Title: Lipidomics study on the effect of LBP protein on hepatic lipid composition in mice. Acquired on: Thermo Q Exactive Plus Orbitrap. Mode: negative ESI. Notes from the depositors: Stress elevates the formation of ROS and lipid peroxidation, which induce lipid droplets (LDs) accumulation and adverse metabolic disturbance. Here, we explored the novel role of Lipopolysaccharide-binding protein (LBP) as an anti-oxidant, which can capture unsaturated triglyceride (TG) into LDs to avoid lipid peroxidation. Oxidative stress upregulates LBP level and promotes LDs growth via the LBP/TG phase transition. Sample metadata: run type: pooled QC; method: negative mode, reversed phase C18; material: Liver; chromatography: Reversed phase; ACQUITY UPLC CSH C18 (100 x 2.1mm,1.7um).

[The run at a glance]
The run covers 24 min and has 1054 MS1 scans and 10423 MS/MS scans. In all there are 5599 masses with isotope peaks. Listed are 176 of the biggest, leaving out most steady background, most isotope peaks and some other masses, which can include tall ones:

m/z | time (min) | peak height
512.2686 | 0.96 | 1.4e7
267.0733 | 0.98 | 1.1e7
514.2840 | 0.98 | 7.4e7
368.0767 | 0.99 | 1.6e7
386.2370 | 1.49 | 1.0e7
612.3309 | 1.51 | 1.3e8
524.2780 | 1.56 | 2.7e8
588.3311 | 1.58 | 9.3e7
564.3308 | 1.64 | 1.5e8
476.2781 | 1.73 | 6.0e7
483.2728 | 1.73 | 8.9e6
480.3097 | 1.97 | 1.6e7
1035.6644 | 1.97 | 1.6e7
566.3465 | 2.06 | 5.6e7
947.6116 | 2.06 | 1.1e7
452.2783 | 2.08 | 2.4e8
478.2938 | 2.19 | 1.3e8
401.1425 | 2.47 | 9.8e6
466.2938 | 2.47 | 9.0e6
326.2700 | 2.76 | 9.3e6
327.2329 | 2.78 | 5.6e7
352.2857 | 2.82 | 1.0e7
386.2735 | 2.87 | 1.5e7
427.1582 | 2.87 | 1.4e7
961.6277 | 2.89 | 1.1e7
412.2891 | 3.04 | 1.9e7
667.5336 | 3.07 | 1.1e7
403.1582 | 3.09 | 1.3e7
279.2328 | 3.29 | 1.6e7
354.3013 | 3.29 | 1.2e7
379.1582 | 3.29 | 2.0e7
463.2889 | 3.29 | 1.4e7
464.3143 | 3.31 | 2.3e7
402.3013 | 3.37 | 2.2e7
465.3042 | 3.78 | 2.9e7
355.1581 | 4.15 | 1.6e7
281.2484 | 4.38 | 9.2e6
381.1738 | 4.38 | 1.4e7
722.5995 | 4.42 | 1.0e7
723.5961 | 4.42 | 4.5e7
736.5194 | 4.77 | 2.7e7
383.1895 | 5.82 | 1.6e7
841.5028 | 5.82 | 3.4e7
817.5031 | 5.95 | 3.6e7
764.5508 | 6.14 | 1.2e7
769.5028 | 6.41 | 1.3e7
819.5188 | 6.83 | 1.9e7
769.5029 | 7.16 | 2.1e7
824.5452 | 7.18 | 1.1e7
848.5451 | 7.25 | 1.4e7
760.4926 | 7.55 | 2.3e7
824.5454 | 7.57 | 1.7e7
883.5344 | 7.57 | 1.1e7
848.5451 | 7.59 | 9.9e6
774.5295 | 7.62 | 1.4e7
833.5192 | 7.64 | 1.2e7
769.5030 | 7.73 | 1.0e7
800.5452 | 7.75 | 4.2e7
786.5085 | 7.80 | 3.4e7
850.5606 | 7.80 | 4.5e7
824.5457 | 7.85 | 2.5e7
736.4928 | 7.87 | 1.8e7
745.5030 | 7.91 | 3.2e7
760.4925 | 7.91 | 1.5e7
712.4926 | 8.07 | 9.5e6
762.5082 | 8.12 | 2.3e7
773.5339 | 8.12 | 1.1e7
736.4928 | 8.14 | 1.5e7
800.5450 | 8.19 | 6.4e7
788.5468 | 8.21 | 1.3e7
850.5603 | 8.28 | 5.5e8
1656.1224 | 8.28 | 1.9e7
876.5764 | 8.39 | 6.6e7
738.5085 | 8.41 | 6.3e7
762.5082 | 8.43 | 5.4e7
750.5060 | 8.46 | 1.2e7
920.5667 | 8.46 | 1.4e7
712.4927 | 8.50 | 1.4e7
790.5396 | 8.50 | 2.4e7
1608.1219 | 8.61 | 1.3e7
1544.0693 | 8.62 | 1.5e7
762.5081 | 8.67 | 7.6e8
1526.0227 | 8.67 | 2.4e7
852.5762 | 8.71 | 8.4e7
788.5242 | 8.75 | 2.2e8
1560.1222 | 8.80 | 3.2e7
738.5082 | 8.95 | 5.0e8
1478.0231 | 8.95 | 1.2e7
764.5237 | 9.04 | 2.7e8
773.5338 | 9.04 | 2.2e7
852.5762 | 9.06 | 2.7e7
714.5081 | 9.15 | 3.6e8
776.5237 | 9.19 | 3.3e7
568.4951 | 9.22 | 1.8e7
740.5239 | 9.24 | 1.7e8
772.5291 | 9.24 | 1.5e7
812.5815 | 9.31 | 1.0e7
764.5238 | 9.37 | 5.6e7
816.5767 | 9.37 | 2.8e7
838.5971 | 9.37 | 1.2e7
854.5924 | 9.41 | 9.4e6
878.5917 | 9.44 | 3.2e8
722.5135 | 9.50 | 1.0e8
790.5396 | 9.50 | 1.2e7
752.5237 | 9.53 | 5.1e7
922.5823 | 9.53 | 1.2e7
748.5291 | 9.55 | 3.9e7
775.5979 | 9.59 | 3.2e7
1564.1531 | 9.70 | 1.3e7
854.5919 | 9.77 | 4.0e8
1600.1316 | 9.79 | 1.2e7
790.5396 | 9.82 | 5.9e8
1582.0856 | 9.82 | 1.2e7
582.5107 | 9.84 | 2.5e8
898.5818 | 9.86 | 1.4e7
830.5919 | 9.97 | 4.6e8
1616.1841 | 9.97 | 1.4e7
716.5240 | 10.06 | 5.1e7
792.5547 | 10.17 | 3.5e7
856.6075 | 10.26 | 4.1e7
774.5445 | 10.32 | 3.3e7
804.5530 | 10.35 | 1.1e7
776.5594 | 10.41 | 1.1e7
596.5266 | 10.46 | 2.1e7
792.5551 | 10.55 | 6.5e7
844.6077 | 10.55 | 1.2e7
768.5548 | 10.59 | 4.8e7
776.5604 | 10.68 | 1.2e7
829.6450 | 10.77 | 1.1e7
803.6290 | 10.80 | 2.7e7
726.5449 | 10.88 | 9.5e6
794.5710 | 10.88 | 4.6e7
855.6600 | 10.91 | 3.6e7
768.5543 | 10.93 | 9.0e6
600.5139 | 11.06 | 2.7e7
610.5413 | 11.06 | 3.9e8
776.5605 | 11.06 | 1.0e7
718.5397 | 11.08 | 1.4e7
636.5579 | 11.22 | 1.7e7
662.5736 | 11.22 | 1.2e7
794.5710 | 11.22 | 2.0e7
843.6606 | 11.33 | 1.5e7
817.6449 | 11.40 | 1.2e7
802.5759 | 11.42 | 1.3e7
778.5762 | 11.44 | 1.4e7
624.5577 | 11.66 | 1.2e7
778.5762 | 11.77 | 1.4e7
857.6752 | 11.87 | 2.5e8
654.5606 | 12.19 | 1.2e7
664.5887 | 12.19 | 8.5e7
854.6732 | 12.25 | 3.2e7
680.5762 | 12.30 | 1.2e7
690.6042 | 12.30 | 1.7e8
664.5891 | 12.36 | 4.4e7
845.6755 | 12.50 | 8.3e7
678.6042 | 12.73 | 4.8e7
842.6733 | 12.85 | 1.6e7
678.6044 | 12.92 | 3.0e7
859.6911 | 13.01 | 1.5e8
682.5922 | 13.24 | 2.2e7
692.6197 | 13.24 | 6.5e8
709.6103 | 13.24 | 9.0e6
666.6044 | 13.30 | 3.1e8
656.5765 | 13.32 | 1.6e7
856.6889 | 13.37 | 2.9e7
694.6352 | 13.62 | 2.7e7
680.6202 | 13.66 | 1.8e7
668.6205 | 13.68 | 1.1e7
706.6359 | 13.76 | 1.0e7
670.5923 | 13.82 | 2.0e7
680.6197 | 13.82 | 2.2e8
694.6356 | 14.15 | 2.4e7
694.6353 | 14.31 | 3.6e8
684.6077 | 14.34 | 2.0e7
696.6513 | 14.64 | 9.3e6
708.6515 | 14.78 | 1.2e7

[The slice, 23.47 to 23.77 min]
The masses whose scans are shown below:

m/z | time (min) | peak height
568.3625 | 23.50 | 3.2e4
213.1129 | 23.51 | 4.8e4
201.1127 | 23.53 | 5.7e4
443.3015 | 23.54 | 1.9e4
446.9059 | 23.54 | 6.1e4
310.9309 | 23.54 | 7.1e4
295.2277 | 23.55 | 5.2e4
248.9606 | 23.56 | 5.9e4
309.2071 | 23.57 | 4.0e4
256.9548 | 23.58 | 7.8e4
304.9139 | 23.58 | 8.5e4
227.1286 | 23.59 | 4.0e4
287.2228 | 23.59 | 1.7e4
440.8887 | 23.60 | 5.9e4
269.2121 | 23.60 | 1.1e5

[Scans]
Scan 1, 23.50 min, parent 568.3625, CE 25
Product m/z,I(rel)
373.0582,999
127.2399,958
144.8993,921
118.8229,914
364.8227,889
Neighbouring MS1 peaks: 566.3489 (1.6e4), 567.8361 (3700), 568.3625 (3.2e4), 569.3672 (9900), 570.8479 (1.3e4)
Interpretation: Likely formula C25H52NO7P ([M+CH3COO]-, ion C27H55NO9P-). Much of the strong signal is not assigned to this ion.

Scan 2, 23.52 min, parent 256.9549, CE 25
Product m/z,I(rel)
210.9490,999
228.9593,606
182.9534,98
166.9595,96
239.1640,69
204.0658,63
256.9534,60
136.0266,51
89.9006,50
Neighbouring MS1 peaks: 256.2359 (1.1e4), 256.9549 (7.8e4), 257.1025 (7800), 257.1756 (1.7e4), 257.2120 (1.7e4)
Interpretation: Likely inorganic or metal-containing ion. Estimated probability 0.80.

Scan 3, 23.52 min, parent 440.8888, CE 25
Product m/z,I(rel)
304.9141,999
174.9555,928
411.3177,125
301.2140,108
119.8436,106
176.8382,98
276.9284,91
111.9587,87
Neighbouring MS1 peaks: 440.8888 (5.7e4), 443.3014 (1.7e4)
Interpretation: Likely inorganic or metal-containing ion. This scan alone may not settle the call. Estimated probability 0.78.

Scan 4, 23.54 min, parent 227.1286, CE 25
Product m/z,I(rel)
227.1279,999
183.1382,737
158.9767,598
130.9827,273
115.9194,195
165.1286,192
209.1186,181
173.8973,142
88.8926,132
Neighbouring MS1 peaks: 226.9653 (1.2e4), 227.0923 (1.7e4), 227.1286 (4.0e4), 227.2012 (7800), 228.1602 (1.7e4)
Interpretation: Tentatively the lipid FA 12:2;O2 (C12H20O4, [M-H]-). The spectrum may be mixed.

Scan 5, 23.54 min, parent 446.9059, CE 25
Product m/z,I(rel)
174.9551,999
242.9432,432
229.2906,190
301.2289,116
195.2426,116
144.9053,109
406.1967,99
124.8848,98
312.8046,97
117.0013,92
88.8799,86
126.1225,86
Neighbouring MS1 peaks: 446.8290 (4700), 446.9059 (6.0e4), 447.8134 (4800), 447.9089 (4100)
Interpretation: Likely inorganic or metal-containing ion. This scan alone may not settle the call. Estimated probability 0.78.

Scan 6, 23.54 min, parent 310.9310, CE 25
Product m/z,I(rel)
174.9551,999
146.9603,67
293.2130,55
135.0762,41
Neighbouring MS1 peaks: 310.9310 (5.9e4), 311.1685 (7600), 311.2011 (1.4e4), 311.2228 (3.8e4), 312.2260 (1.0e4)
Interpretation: Likely inorganic or metal-containing ion. Estimated probability 0.80. The spectrum may be mixed.

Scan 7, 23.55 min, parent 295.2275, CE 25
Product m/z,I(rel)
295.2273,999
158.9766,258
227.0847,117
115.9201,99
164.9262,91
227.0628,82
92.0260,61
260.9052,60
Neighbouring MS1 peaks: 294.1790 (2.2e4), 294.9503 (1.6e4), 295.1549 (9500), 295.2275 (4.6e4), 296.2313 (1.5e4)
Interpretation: Likely inorganic or metal-containing ion. This scan alone may not settle the call. Estimated probability 0.78.

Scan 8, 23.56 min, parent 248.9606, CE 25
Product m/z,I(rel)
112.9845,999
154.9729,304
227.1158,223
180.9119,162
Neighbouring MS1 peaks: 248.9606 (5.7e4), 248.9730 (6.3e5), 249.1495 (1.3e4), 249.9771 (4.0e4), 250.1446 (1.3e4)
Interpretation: Likely inorganic or metal-containing ion. Estimated probability 0.65. The spectrum may be mixed.

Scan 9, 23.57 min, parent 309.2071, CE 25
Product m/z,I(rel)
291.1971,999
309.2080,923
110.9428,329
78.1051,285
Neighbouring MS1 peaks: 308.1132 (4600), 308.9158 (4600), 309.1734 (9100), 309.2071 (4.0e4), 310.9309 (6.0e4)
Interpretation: Ion formula C18H29O4-; adduct and structure open. Estimated probability 0.97.
Annotated peaks: 291.1971: C18H27O3- loss of H2O | 309.2080: C18H29O4- (precursor)

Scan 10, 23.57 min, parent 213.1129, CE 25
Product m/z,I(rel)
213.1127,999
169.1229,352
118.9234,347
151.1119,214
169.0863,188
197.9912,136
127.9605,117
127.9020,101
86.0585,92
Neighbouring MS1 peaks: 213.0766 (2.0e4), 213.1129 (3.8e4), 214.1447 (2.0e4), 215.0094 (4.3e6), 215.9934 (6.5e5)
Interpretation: Ion formula probably C11H17O4-. The spectrum may be mixed.

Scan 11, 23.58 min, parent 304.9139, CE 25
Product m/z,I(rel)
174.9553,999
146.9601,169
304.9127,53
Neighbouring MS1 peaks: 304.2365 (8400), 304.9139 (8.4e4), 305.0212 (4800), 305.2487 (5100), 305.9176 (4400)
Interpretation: Likely inorganic or metal-containing ion. Estimated probability 0.65.

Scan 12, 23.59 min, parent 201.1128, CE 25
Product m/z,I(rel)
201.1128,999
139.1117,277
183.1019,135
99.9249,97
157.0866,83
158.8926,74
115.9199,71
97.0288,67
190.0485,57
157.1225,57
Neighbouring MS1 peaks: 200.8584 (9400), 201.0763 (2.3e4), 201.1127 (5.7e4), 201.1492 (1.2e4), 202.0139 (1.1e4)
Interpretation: Ion formula probably C10H17O4-. This scan alone may not settle the call.

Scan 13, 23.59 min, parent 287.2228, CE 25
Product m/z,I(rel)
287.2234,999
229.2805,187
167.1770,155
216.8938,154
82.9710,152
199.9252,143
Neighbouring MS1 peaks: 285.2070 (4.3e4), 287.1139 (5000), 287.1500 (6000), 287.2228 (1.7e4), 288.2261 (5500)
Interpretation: Ion formula probably C16H31O4-.

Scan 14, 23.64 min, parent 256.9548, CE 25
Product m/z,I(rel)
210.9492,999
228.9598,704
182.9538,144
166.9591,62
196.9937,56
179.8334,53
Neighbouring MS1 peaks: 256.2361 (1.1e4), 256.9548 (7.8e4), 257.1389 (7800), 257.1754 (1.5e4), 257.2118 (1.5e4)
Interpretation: Likely inorganic or metal-containing ion. Estimated probability 0.80.

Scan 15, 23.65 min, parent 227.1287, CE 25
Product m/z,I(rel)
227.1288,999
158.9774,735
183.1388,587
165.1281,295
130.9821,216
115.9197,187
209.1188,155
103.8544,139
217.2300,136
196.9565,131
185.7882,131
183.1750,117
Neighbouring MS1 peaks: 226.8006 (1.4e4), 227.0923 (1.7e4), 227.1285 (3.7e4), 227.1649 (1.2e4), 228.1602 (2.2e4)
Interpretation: Ion formula C12H19O4-; adduct and structure open. The spectrum may be mixed.

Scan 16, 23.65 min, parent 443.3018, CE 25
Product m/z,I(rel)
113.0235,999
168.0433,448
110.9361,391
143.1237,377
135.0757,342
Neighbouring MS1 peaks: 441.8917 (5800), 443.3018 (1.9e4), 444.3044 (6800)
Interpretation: Ion formula probably C24H43O7-. Estimated probability 0.59.
Annotated peaks: 113.0235: C5H5O3- | 168.0433: C8H8O4-•

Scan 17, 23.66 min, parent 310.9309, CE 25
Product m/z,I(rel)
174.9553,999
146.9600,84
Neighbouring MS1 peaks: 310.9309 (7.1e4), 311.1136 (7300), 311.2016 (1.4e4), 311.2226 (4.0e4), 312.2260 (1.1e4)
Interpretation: Likely inorganic or metal-containing ion. Estimated probability 0.80. The spectrum may be mixed.

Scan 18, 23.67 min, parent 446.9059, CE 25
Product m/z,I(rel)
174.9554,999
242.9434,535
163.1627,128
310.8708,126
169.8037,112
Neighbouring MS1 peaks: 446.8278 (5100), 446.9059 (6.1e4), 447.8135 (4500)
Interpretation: Likely inorganic or metal-containing ion. Estimated probability 0.80.

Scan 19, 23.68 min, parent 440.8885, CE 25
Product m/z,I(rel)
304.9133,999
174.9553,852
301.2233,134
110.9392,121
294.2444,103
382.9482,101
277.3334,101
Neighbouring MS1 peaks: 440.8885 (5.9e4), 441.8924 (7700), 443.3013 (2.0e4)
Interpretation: Likely inorganic or metal-containing ion. This scan alone may not settle the call. Estimated probability 0.78.

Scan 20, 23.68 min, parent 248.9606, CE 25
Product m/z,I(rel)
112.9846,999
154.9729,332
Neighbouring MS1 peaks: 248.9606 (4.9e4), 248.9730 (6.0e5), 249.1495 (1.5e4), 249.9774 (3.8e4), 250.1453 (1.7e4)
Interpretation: Likely inorganic or metal-containing ion. This scan alone may not settle the call. Estimated probability 0.78. The spectrum may be mixed.

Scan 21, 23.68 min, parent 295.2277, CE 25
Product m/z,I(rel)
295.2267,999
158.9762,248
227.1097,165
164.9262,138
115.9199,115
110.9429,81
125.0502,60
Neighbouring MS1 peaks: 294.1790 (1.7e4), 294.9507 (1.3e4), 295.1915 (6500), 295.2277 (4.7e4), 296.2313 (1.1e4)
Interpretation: Ion formula probably C18H31O3-. This ion alone may not settle the call.

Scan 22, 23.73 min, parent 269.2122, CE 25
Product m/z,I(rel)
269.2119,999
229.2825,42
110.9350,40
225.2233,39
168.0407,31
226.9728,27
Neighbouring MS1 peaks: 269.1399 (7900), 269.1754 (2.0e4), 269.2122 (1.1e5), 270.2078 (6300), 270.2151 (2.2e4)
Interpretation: Ion formula probably C16H29O3-.

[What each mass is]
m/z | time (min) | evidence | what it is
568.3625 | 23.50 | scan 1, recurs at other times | probably C25H52NO7P [M+CH3COO]- (the spectrum may be mixed) (perhaps background, or a peak's tail)
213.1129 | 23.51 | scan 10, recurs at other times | tentatively C11H17O4- (the spectrum may be mixed) (perhaps background, or a peak's tail)
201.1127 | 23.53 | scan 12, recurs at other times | tentatively C10H17O4- (perhaps background, or a peak's tail)
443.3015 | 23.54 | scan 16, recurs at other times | tentatively C24H43O7- (perhaps background, or a peak's tail)
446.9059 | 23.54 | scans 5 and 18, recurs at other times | probably an inorganic or metal-containing ion (perhaps background, or a peak's tail)
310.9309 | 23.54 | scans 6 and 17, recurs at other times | probably an inorganic or metal-containing ion (perhaps background, or a peak's tail)
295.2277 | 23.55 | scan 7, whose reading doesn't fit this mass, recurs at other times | unlabelled (perhaps background, or a peak's tail)
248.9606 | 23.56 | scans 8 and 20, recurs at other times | probably an inorganic or metal-containing ion (perhaps background, or a peak's tail)
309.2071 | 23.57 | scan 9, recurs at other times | C18H29O4- (perhaps background, or a peak's tail)
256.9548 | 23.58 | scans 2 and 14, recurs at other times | probably an inorganic or metal-containing ion (perhaps background, or a peak's tail)
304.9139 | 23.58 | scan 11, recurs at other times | probably an inorganic or metal-containing ion (perhaps background, or a peak's tail)
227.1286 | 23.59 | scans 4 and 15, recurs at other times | tentatively FA 12:2;O2, C12H20O4 [M-H]- (the spectrum may be mixed) (perhaps background, or a peak's tail)
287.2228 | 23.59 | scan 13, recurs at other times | tentatively C16H31O4- (perhaps background, or a peak's tail)
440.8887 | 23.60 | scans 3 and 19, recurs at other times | probably an inorganic or metal-containing ion (perhaps background, or a peak's tail)
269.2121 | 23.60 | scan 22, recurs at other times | tentatively C16H29O3- (perhaps background, or a peak's tail)